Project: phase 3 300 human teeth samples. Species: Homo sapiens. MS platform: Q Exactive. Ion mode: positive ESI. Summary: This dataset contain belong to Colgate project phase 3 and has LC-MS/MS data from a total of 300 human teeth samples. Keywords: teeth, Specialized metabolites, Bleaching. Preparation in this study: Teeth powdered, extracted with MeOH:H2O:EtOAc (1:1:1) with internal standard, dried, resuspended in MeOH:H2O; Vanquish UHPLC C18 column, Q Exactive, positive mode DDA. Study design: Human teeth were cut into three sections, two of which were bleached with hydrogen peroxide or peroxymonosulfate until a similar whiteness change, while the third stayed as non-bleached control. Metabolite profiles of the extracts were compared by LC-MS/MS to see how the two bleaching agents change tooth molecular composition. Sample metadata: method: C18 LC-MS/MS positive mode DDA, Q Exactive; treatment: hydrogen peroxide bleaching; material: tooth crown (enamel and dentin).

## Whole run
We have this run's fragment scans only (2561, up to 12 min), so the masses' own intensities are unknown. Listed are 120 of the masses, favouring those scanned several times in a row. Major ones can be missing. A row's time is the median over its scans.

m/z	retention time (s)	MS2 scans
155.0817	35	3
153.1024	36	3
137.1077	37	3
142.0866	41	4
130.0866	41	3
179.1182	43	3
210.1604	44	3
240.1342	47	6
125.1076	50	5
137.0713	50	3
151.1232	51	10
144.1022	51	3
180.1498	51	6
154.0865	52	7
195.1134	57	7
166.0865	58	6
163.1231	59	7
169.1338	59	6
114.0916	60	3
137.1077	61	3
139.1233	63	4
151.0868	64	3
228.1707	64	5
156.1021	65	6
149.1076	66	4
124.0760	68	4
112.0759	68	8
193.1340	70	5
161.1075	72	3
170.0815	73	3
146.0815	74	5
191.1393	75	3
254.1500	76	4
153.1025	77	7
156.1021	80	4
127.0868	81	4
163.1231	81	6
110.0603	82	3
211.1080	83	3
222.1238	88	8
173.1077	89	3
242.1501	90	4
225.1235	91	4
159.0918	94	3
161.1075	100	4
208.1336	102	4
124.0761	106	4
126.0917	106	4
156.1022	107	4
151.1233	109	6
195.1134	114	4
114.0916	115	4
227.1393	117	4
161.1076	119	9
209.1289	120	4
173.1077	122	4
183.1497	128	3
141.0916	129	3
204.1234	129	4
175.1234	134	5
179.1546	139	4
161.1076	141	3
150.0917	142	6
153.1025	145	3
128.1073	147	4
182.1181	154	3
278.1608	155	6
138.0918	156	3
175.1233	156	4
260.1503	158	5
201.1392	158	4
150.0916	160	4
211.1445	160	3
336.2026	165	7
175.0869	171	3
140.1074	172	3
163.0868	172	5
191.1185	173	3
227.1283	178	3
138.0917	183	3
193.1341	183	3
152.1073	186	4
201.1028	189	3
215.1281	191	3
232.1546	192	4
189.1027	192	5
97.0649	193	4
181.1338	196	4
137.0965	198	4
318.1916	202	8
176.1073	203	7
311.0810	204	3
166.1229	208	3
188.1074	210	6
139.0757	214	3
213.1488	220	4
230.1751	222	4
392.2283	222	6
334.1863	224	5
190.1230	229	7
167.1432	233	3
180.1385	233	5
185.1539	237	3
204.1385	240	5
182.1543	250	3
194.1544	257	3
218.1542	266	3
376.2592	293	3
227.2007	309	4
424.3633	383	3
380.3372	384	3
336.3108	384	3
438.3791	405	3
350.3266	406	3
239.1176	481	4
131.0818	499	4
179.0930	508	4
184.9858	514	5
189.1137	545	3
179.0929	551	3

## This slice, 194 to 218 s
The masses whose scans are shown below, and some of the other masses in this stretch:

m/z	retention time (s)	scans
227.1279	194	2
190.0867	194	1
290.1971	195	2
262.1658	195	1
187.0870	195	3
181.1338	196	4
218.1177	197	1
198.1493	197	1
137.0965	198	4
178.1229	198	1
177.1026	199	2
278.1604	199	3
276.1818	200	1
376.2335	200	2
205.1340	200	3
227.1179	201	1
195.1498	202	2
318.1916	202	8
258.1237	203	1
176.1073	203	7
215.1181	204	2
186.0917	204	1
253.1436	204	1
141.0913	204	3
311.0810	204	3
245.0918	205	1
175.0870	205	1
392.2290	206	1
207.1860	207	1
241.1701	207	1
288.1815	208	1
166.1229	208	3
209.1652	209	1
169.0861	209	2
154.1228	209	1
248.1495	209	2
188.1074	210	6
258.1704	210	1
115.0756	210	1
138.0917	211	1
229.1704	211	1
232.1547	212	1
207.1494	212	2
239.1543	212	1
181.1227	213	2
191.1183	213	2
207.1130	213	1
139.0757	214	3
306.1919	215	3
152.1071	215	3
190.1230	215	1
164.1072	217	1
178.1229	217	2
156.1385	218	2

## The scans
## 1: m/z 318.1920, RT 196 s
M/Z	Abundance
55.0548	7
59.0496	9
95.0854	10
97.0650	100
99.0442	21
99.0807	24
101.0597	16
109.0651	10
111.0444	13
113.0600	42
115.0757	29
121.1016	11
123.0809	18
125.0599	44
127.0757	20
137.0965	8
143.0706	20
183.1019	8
C15H28NO6+; most likely C15H24O6 as [M+NH4]+. No structure assigned.
Peak formulas, by exact mass: 55.0548 C4H7+ | 59.0496 C3H7O+ | 95.0854 C7H11+ | 97.0650 C6H9O+ | 99.0442 C5H7O2+ | 99.0807 C6H11O+ | 101.0597 C5H9O2+ | 109.0651 C7H9O+ | 111.0444 C6H7O2+ | 113.0600 C6H9O2+ | 115.0757 C6H11O2+ | 121.1016 C9H13+ loss of C6H15NO6 | 123.0809 C8H11O+ loss of C7H17NO5 | 125.0599 C7H9O2+ loss of C8H19NO4 | 127.0757 C7H11O2+ loss of C8H17NO4 | 137.0965 C9H13O+ loss of C6H15NO5 | 143.0706 C7H11O3+ loss of C8H17NO3 | 183.1019 C10H15O3+ loss of C5H13NO3

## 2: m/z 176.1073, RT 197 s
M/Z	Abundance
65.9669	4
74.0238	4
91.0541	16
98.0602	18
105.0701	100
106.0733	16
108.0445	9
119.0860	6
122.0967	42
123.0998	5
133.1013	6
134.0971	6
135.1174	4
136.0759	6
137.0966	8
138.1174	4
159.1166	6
The ion is C11H14NO+.
Peak formulas, by exact mass: 91.0541 C7H7+ loss of C4H7NO | 98.0602 C5H8NO+ loss of C6H6 | 105.0701 C8H9+ loss of C3H5NO | 108.0445 C6H6NO+ loss of C5H8 | 119.0860 C9H11+ loss of C2H3NO | 122.0967 C8H12N+ loss of C3H2O | 133.1013 C10H13+ loss of HNCO | 134.0971 C9H12N+ loss of C2H2O | 136.0759 C8H10NO+ loss of C3H4 | 137.0966 C9H13O+ loss of C2HN

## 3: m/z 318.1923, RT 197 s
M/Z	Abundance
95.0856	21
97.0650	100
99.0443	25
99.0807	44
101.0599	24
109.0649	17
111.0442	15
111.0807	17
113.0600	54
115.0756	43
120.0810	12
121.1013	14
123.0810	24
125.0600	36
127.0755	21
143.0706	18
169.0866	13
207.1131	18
C15H28NO6+; most likely C15H24O6 as [M+NH4]+. No structure assigned.
Peak formulas, by exact mass: 95.0856 C7H11+ | 97.0650 C6H9O+ | 99.0443 C5H7O2+ | 99.0807 C6H11O+ | 101.0599 C5H9O2+ | 109.0649 C7H9O+ | 111.0442 C6H7O2+ | 111.0807 C7H11O+ | 113.0600 C6H9O2+ | 115.0756 C6H11O2+ | 121.1013 C9H13+ loss of C6H15NO6 | 123.0810 C8H11O+ loss of C7H17NO5 | 125.0600 C7H9O2+ loss of C8H19NO4 | 127.0755 C7H11O2+ loss of C8H17NO4 | 143.0706 C7H11O3+ loss of C8H17NO3 | 169.0866 C9H13O3+ loss of C6H15NO3

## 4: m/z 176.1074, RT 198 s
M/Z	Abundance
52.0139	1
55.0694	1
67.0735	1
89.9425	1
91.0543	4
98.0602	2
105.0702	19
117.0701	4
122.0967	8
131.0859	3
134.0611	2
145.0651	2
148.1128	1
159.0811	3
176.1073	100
The ion is C11H14NO+.
Peak formulas, by exact mass: 91.0543 C7H7+ loss of C4H7NO | 98.0602 C5H8NO+ loss of C6H6 | 105.0702 C8H9+ loss of C3H5NO | 117.0701 C9H9+ loss of C2H5NO | 122.0967 C8H12N+ loss of C3H2O | 131.0859 C10H11+ loss of CH3NO | 134.0611 C8H8NO+ loss of C3H6 | 145.0651 C10H9O+ loss of CH5N | 148.1128 C10H14N+ loss of CO | 159.0811 C11H11O+ loss of NH3 | 176.1073 C11H14NO+ (precursor)

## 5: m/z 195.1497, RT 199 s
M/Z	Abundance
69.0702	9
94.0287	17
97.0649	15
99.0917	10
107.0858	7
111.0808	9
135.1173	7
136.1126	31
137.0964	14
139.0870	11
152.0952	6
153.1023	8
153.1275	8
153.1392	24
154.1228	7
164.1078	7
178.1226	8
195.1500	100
Ion formula probably C11H19N2O+.
Peak formulas, by exact mass: 69.0702 C5H9+ loss of C6H10N2O | 94.0287 C5H4NO+ loss of C6H15N | 97.0649 C6H9O+ loss of C5H10N2 | 99.0917 C5H11N2+ loss of C6H8O | 107.0858 C8H11+ loss of C3H8N2O | 111.0808 C7H11O+ loss of C4H8N2 | 135.1173 C10H15+ loss of CH4N2O | 136.1126 C9H14N+ loss of C2H5NO | 137.0964 C9H13O+ loss of C2H6N2 | 139.0870 C7H11N2O+ loss of C4H8 | 152.0952 C8H12N2O+• | 153.1023 C8H13N2O+ loss of C3H6 | 153.1275 C10H17O+ loss of CH2N2 | 153.1392 C9H17N2+ loss of C2H2O | 154.1228 C9H16NO+ loss of C2H3N | 164.1078 C10H14NO+ loss of CH5N | 178.1226 C11H16NO+ loss of NH3 | 195.1500 C11H19N2O+ (precursor)

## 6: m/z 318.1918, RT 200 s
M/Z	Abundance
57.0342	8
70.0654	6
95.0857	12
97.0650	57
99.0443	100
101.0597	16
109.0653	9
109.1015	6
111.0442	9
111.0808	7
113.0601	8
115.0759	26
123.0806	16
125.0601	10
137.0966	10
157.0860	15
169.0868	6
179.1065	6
C15H28NO6+; most likely C15H24O6 as [M+NH4]+. No structure assigned.
Candidates for C15H24O6 [M+NH4]+, with the chance of each: CC=COC1C(C2COC(C)(C)O2)OC2OC(C)(C)OC21 0.11 | other 0.89
Peak formulas, by exact mass: 57.0342 C3H5O+ | 95.0857 C7H11+ | 97.0650 C6H9O+ | 99.0443 C5H7O2+ | 101.0597 C5H9O2+ | 109.0653 C7H9O+ | 109.1015 C8H13+ | 111.0442 C6H7O2+ | 111.0808 C7H11O+ | 113.0601 C6H9O2+ | 115.0759 C6H11O2+ | 123.0806 C8H11O+ loss of C7H17NO5 | 125.0601 C7H9O2+ loss of C8H19NO4 | 137.0966 C9H13O+ loss of C6H15NO5 | 157.0860 C8H13O3+ loss of C7H15NO3 | 169.0868 C9H13O3+ loss of C6H15NO3

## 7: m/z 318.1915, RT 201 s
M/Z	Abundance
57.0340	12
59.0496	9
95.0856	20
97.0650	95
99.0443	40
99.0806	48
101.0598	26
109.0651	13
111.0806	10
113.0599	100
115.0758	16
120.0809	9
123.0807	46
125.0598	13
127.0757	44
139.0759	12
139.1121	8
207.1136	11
C15H28NO6+; most likely C15H24O6 as [M+NH4]+. No structure assigned.
Peak formulas, by exact mass: 57.0340 C3H5O+ | 59.0496 C3H7O+ | 95.0856 C7H11+ | 97.0650 C6H9O+ | 99.0443 C5H7O2+ | 99.0806 C6H11O+ | 101.0598 C5H9O2+ | 109.0651 C7H9O+ | 111.0806 C7H11O+ | 113.0599 C6H9O2+ | 115.0758 C6H11O2+ | 123.0807 C8H11O+ loss of C7H17NO5 | 125.0598 C7H9O2+ loss of C8H19NO4 | 127.0757 C7H11O2+ loss of C8H17NO4 | 139.0759 C8H11O2+ loss of C7H17NO4 | 139.1121 C9H15O+ loss of C6H13NO5

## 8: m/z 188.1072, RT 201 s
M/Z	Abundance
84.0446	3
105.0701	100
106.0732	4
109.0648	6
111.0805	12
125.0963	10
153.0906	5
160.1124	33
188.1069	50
The ion is C12H14NO+.
Peak formulas, by exact mass: 105.0701 C8H9+ loss of C4H5NO | 109.0648 C7H9O+ loss of C5H5N | 111.0805 C7H11O+ loss of C5H3N | 160.1124 C11H14N+ loss of CO | 188.1069 C12H14NO+ (precursor)

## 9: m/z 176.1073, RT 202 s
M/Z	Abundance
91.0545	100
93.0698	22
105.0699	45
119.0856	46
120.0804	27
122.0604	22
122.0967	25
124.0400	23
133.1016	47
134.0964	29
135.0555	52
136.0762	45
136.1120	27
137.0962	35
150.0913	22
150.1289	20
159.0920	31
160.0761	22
The ion is C11H14NO+.
Peak formulas, by exact mass: 91.0545 C7H7+ loss of C4H7NO | 93.0698 C7H9+ loss of C4H5NO | 105.0699 C8H9+ loss of C3H5NO | 119.0856 C9H11+ loss of C2H3NO | 120.0804 C8H10N+ loss of C3H4O | 122.0604 C7H8NO+ loss of C4H6 | 122.0967 C8H12N+ loss of C3H2O | 133.1016 C10H13+ loss of HNCO | 134.0964 C9H12N+ loss of C2H2O | 136.0762 C8H10NO+ loss of C3H4 | 137.0962 C9H13O+ loss of C2HN | 150.0913 C9H12NO+ loss of C2H2 | 160.0761 C10H10NO+ loss of CH4

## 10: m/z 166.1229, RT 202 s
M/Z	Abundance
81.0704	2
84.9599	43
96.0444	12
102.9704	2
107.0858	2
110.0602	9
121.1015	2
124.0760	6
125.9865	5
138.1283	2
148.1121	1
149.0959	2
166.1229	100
Ion formula probably C10H16NO+.

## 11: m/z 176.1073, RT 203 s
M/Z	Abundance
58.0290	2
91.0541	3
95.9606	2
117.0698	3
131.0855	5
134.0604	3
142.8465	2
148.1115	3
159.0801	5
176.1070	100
The ion is C11H14NO+.
Peak formulas, by exact mass: 58.0290 C2H4NO+ loss of C9H10 | 91.0541 C7H7+ loss of C4H7NO | 117.0698 C9H9+ loss of C2H5NO | 131.0855 C10H11+ loss of CH3NO | 134.0604 C8H8NO+ loss of C3H6 | 148.1115 C10H14N+ loss of CO | 159.0801 C11H11O+ loss of NH3 | 176.1070 C11H14NO+ (precursor)

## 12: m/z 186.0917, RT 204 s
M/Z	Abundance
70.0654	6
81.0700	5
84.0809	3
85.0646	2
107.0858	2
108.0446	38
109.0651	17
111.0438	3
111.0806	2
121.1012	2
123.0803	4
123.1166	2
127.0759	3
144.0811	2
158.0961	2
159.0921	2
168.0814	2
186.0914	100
The ion is C12H12NO+.
Peak formulas, by exact mass: 70.0654 C4H8N+ loss of C8H4O | 81.0700 C6H9+ loss of C6H3NO | 108.0446 C6H6NO+ loss of C6H6 | 109.0651 C7H9O+ loss of C5H3N | 144.0811 C10H10N+ loss of C2H2O | 158.0961 C11H12N+ loss of CO | 168.0814 C12H10N+ loss of H2O | 186.0914 C12H12NO+ (precursor)

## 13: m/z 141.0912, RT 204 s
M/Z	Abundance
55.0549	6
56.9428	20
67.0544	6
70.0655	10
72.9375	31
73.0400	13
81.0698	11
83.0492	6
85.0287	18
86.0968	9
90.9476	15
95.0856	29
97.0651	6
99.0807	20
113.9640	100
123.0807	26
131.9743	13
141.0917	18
C8H13O2+; most likely C8H12O2 as [M+H]+. No structure assigned. Much of the strong signal is not assigned to this ion.

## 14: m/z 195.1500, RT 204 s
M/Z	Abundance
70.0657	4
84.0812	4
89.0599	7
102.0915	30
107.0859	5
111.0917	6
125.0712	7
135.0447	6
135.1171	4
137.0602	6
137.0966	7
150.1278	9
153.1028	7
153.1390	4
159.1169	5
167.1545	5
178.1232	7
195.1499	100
The ion is C11H19N2O+.
Peak formulas, by exact mass: 70.0657 C4H8N+ loss of C7H11NO | 84.0812 C5H10N+ loss of C6H9NO | 102.0915 C5H12NO+ loss of C6H7N | 107.0859 C8H11+ loss of C3H8N2O | 111.0917 C6H11N2+ loss of C5H8O | 125.0712 C6H9N2O+ loss of C5H10 | 135.1171 C10H15+ loss of CH4N2O | 137.0966 C9H13O+ loss of C2H6N2 | 150.1278 C10H16N+ loss of CH3NO | 153.1028 C8H13N2O+ loss of C3H6 | 153.1390 C9H17N2+ loss of C2H2O | 167.1545 C10H19N2+ loss of CO | 178.1232 C11H16NO+ loss of NH3 | 195.1499 C11H19N2O+ (precursor)

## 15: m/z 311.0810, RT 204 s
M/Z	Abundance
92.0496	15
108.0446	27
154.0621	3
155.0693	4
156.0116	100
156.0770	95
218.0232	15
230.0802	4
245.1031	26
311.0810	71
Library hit: Sulfadimethoxine; C12H14N4O4S; [M+H]+; COc1cc(NS(=O)(=O)c2ccc(N)cc2)nc(OC)n1. The spectrum does not separate it from Sulfadoxine (COc1ncnc(NS(=O)(=O)c2ccc(N)cc2)c1OC). (Benzenoids / Benzene and substituted derivatives).
Peak formulas, by exact mass: 92.0496 C6H6N+ | 108.0446 C6H6NO+ | 156.0116 C6H6NO2S+ loss of C6H9N3O2 | 156.0770 C6H10N3O2+ loss of C6H5NO2S | 218.0232 C6H8N3O4S+ loss of C6H7N | 245.1031 C12H13N4O2+ loss of H2O2S | 311.0810 C12H15N4O4S+ (precursor)

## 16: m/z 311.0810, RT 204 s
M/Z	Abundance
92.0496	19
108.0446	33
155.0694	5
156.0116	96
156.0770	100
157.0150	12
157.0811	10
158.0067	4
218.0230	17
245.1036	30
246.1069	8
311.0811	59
[M+H]+, C12H14N4O4S, COc1cc(NS(=O)(=O)c2ccc(N)cc2)nc(OC)n1, Sulfadimethoxine [level 2] Ambiguous: Sulfadoxine (COc1ncnc(NS(=O)(=O)c2ccc(N)cc2)c1OC) fits too. Compound class: Benzenoids > Benzene and substituted derivatives.
Peak formulas, by exact mass: 92.0496 C6H6N+ | 108.0446 C6H6NO+ | 156.0116 C6H6NO2S+ loss of C6H9N3O2 | 156.0770 C6H10N3O2+ loss of C6H5NO2S | 218.0230 C6H8N3O4S+ loss of C6H7N | 245.1036 C12H13N4O2+ loss of H2O2S | 311.0811 C12H15N4O4S+ (precursor)

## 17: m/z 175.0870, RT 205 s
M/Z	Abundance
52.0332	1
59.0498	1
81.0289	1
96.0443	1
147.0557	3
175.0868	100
C10H11N2O+; most likely C10H10N2O as [M+H]+. No structure assigned.
Candidates, with the chance of each: 1-ethoxy-2,7-naphthyridine, CCOc1nccc2ccncc12 as [M+H]+ 0.09 | 2-ethyl-1H-cinnolin-2-ium-4-one, CC[n+]1cc(=O)c2ccccc2[nH]1 as [M]+ 0.09 | 6-ethoxyisoindol-1-imine, CCOc1ccc2c(c1)C(=N)N=C2 as [M+H]+ 0.04 | other 0.78
Peak formulas, by exact mass: 59.0498 C3H7O+ loss of C7H4N2 | 96.0443 C5H6NO+ loss of C5H5N | 147.0557 C8H7N2O+ loss of C2H4 | 175.0868 C10H11N2O+ (precursor)

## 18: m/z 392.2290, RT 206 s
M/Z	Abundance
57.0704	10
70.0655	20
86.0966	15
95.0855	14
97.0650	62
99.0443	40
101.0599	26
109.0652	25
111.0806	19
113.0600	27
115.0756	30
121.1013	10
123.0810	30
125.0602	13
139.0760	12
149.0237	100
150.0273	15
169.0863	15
The ion is C18H34NO8+.
Peak formulas, by exact mass: 57.0704 C4H9+ | 95.0855 C7H11+ | 97.0650 C6H9O+ | 99.0443 C5H7O2+ | 101.0599 C5H9O2+ | 109.0652 C7H9O+ | 111.0806 C7H11O+ | 113.0600 C6H9O2+ | 115.0756 C6H11O2+ | 121.1013 C9H13+ | 123.0810 C8H11O+ | 125.0602 C7H9O2+ | 139.0760 C8H11O2+ | 149.0237 C8H5O3+ | 169.0863 C9H13O3+

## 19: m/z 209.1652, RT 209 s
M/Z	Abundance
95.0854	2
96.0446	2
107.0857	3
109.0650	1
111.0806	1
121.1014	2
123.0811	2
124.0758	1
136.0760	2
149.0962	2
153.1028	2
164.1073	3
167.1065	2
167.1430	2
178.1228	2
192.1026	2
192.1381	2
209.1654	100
Ion formula probably C12H21N2O+.
Peak formulas, by exact mass: 95.0854 C7H11+ loss of C5H10N2O | 96.0446 C5H6NO+ loss of C7H15N | 107.0857 C8H11+ loss of C4H10N2O | 109.0650 C7H9O+ loss of C5H12N2 | 111.0806 C7H11O+ loss of C5H10N2 | 121.1014 C9H13+ loss of C3H8N2O | 123.0811 C8H11O+ loss of C4H10N2 | 124.0758 C7H10NO+ loss of C5H11N | 136.0760 C8H10NO+ loss of C4H11N | 149.0962 C10H13O+ loss of C2H8N2 | 153.1028 C8H13N2O+ loss of C4H8 | 164.1073 C10H14NO+ loss of C2H7N | 167.1430 C11H19O+ loss of CH2N2 | 178.1228 C11H16NO+ loss of CH5N | 192.1381 C12H18NO+ loss of NH3 | 209.1654 C12H21N2O+ (precursor)

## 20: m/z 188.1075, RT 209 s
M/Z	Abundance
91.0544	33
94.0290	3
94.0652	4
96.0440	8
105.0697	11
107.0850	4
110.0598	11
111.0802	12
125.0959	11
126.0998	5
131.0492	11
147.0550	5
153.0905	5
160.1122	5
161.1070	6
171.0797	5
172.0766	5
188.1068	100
The ion is C12H14NO+.
Peak formulas, by exact mass: 91.0544 C7H7+ loss of C5H7NO | 94.0290 C5H4NO+ loss of C7H10 | 94.0652 C6H8N+ loss of C6H6O | 96.0440 C5H6NO+ loss of C7H8 | 105.0697 C8H9+ loss of C4H5NO | 107.0850 C8H11+ loss of C4H3NO | 110.0598 C6H8NO+ loss of C6H6 | 111.0802 C7H11O+ loss of C5H3N | 131.0492 C9H7O+ loss of C3H7N | 160.1122 C11H14N+ loss of CO | 172.0766 C11H10NO+ loss of CH4 | 188.1068 C12H14NO+ (precursor)

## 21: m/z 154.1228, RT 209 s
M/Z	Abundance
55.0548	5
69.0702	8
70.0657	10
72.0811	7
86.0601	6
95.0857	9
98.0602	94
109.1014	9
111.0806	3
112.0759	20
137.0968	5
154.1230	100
The ion is C9H16NO+.
Peak formulas, by exact mass: 55.0548 C4H7+ loss of C5H9NO | 69.0702 C5H9+ loss of C4H7NO | 70.0657 C4H8N+ loss of C5H8O | 72.0811 C4H10N+ loss of C5H6O | 86.0601 C4H8NO+ loss of C5H8 | 95.0857 C7H11+ loss of C2H5NO | 98.0602 C5H8NO+ loss of C4H8 | 109.1014 C8H13+ loss of CH3NO | 112.0759 C6H10NO+ loss of C3H6 | 137.0968 C9H13O+ loss of NH3 | 154.1230 C9H16NO+ (precursor)

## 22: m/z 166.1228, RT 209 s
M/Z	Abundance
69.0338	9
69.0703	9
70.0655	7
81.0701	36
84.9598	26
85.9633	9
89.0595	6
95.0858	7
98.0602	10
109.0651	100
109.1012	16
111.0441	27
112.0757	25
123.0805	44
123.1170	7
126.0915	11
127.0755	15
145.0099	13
The ion is C10H16NO+.
Peak formulas, by exact mass: 69.0338 C4H5O+ loss of C6H11N | 69.0703 C5H9+ loss of C5H7NO | 70.0655 C4H8N+ loss of C6H8O | 81.0701 C6H9+ loss of C4H7NO | 95.0858 C7H11+ loss of C3H5NO | 98.0602 C5H8NO+ loss of C5H8 | 109.0651 C7H9O+ loss of C3H7N | 109.1012 C8H13+ loss of C2H3NO | 112.0757 C6H10NO+ loss of C4H6 | 123.0805 C8H11O+ loss of C2H5N | 123.1170 C9H15+ loss of HNCO | 126.0915 C7H12NO+ loss of C3H4

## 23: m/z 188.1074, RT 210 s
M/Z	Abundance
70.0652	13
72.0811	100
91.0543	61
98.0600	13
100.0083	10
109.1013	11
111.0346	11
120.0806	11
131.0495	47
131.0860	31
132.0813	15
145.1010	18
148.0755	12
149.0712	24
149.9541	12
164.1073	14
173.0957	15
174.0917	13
The ion is C12H14NO+.
Peak formulas, by exact mass: 70.0652 C4H8N+ loss of C8H6O | 72.0811 C4H10N+ loss of C8H4O | 91.0543 C7H7+ loss of C5H7NO | 98.0600 C5H8NO+ loss of C7H6 | 120.0806 C8H10N+ loss of C4H4O | 131.0495 C9H7O+ loss of C3H7N | 131.0860 C10H11+ loss of C2H3NO | 132.0813 C9H10N+ loss of C3H4O | 145.1010 C11H13+ loss of HNCO | 148.0755 C9H10NO+ loss of C3H4 | 174.0917 C11H12NO+ loss of CH2

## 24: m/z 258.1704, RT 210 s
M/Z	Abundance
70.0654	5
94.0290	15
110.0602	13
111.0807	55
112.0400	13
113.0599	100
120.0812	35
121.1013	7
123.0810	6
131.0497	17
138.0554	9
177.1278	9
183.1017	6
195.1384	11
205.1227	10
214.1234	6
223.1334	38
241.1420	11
The ion is C13H24NO4+.
Peak formulas, by exact mass: 111.0807 C7H11O+ loss of C6H13NO3 | 113.0599 C6H9O2+ loss of C7H15NO2 | 121.1013 C9H13+ loss of C4H11NO4 | 123.0810 C8H11O+ loss of C5H13NO3 | 131.0497 C9H7O+ | 177.1278 C12H17O+ | 183.1017 C10H15O3+ loss of C3H9NO | 195.1384 C12H19O2+ loss of CH5NO2 | 205.1227 C13H17O2+ loss of 2 H2O + NH3 | 223.1334 C13H19O3+ loss of H2O + NH3

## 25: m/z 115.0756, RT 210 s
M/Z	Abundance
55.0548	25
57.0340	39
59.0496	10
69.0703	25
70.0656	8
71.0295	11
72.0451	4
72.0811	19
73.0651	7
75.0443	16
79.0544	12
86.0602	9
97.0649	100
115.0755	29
The ion is C6H11O2+.
Peak formulas, by exact mass: 55.0548 C4H7+ loss of C2H4O2 | 57.0340 C3H5O+ loss of C3H6O | 59.0496 C3H7O+ loss of C3H4O | 69.0703 C5H9+ loss of CH2O2 | 73.0651 C4H9O+ loss of C2H2O | 75.0443 C3H7O2+ loss of C3H4 | 79.0544 C6H7+ loss of 2 H2O | 97.0649 C6H9O+ loss of H2O | 115.0755 C6H11O2+ (precursor)

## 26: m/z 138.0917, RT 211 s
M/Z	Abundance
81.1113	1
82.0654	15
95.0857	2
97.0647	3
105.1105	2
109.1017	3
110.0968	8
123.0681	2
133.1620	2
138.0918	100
The ion is C8H12NO+.
Peak formulas, by exact mass: 82.0654 C5H8N+ loss of C3H4O | 95.0857 C7H11+ loss of HNCO | 97.0647 C6H9O+ loss of C2H3N | 110.0968 C7H12N+ loss of CO | 123.0681 C7H9NO+• | 138.0918 C8H12NO+ (precursor)

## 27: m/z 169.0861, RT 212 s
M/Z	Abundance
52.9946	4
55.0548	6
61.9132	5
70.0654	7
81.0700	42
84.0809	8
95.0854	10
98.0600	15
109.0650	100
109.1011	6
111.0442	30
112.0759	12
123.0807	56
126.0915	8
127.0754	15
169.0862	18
The ion is C9H13O3+.
Peak formulas, by exact mass: 55.0548 C4H7+ loss of C5H6O3 | 81.0700 C6H9+ loss of C3H4O3 | 95.0854 C7H11+ loss of C2H2O3 | 109.0650 C7H9O+ loss of C2H4O2 | 111.0442 C6H7O2+ loss of C3H6O | 123.0807 C8H11O+ loss of CH2O2 | 127.0754 C7H11O2+ loss of C2H2O | 169.0862 C9H13O3+ (precursor)

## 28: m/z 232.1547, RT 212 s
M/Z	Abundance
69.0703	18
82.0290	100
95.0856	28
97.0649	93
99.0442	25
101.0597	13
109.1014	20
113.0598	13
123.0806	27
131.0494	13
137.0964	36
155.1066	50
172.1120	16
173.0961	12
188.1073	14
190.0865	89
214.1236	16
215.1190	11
The ion is C11H22NO4+.
Peak formulas, by exact mass: 69.0703 C5H9+ loss of C6H13NO4 | 95.0856 C7H11+ loss of C4H11NO4 | 97.0649 C6H9O+ loss of C5H13NO3 | 99.0442 C5H7O2+ loss of C6H15NO2 | 101.0597 C5H9O2+ loss of C6H13NO2 | 109.1014 C8H13+ loss of C3H9NO4 | 113.0598 C6H9O2+ loss of C5H13NO2 | 123.0806 C8H11O+ | 137.0964 C9H13O+ | 155.1066 C9H15O2+ loss of C2H7NO2

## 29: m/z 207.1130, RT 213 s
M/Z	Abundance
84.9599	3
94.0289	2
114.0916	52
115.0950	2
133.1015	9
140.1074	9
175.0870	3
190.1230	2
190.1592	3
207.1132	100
The ion is C11H15N2O2+.
Candidates for C11H16N2O3 [M+H-H2O]+, with the chance of each: COC1CC(CO)N(C(=O)c2ccc[nH]2)C1 0.21 | other 0.79
Peak formulas, by exact mass: 114.0916 C6H12NO+ loss of C5H3NO | 133.1015 C10H13+ loss of CH2N2O2 | 140.1074 C8H14NO+ loss of C3HNO | 175.0870 C10H11N2O+ loss of CH4O | 207.1132 C11H15N2O2+ (precursor)

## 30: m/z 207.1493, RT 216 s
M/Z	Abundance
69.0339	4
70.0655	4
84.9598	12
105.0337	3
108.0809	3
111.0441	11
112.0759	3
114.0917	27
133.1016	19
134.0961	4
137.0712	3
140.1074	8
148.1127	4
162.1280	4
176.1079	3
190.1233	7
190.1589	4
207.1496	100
The ion is C12H19N2O+.
Peak formulas, by exact mass: 69.0339 C4H5O+ loss of C8H14N2 | 70.0655 C4H8N+ loss of C8H11NO | 105.0337 C7H5O+ loss of C5H14N2 | 108.0809 C7H10N+ loss of C5H9NO | 112.0759 C6H10NO+ loss of C6H9N | 114.0917 C6H12NO+ loss of C6H7N | 133.1016 C10H13+ loss of C2H6N2O | 134.0961 C9H12N+ loss of C3H7NO | 137.0712 C7H9N2O+ loss of C5H10 | 140.1074 C8H14NO+ loss of C4H5N | 148.1127 C10H14N+ loss of C2H5NO | 162.1280 C11H16N+ loss of CH3NO | 176.1079 C11H14NO+ loss of CH5N | 190.1233 C12H16NO+ loss of NH3 | 207.1496 C12H19N2O+ (precursor)

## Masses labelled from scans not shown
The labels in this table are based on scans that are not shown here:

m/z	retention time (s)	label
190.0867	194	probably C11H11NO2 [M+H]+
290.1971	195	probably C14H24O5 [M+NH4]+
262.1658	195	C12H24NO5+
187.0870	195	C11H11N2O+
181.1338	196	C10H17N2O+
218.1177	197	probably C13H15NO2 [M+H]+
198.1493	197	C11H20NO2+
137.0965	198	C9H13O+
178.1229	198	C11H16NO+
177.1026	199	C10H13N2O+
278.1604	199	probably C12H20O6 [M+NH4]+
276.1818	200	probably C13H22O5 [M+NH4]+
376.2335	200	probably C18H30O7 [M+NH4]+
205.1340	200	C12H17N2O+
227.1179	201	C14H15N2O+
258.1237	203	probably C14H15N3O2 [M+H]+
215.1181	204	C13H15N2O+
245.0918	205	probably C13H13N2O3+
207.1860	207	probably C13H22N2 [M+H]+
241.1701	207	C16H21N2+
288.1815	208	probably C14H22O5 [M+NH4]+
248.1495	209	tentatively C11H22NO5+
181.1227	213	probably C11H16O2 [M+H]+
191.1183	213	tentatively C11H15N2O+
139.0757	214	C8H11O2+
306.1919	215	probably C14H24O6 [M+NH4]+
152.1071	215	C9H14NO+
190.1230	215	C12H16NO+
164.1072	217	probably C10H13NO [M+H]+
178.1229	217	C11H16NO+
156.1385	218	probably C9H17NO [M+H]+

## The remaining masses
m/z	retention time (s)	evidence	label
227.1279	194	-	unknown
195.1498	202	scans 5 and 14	tentatively C11H19N2O+
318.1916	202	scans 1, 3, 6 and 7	probably C15H24O6 [M+NH4]+
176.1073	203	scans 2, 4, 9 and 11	C11H14NO+
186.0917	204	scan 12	C12H12NO+
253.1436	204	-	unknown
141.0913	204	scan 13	probably C8H12O2 [M+H]+ (the spectrum may be mixed)
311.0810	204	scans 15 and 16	putatively Sulfadimethoxine or an isomer, C12H14N4O4S [M+H]+, often an added standard
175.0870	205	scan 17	probably C10H10N2O [M+H]+
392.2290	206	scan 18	C18H34NO8+
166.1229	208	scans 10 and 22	tentatively C10H16NO+
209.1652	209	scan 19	tentatively C12H21N2O+
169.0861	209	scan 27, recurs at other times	C9H13O3+ (perhaps background, or a peak's tail)
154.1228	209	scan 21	C9H16NO+
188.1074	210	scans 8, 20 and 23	C12H14NO+
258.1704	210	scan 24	C13H24NO4+
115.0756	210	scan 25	C6H11O2+
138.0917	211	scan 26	C8H12NO+
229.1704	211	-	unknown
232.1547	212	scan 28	C11H22NO4+
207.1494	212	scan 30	C12H19N2O+
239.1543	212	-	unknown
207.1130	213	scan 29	C11H15N2O2+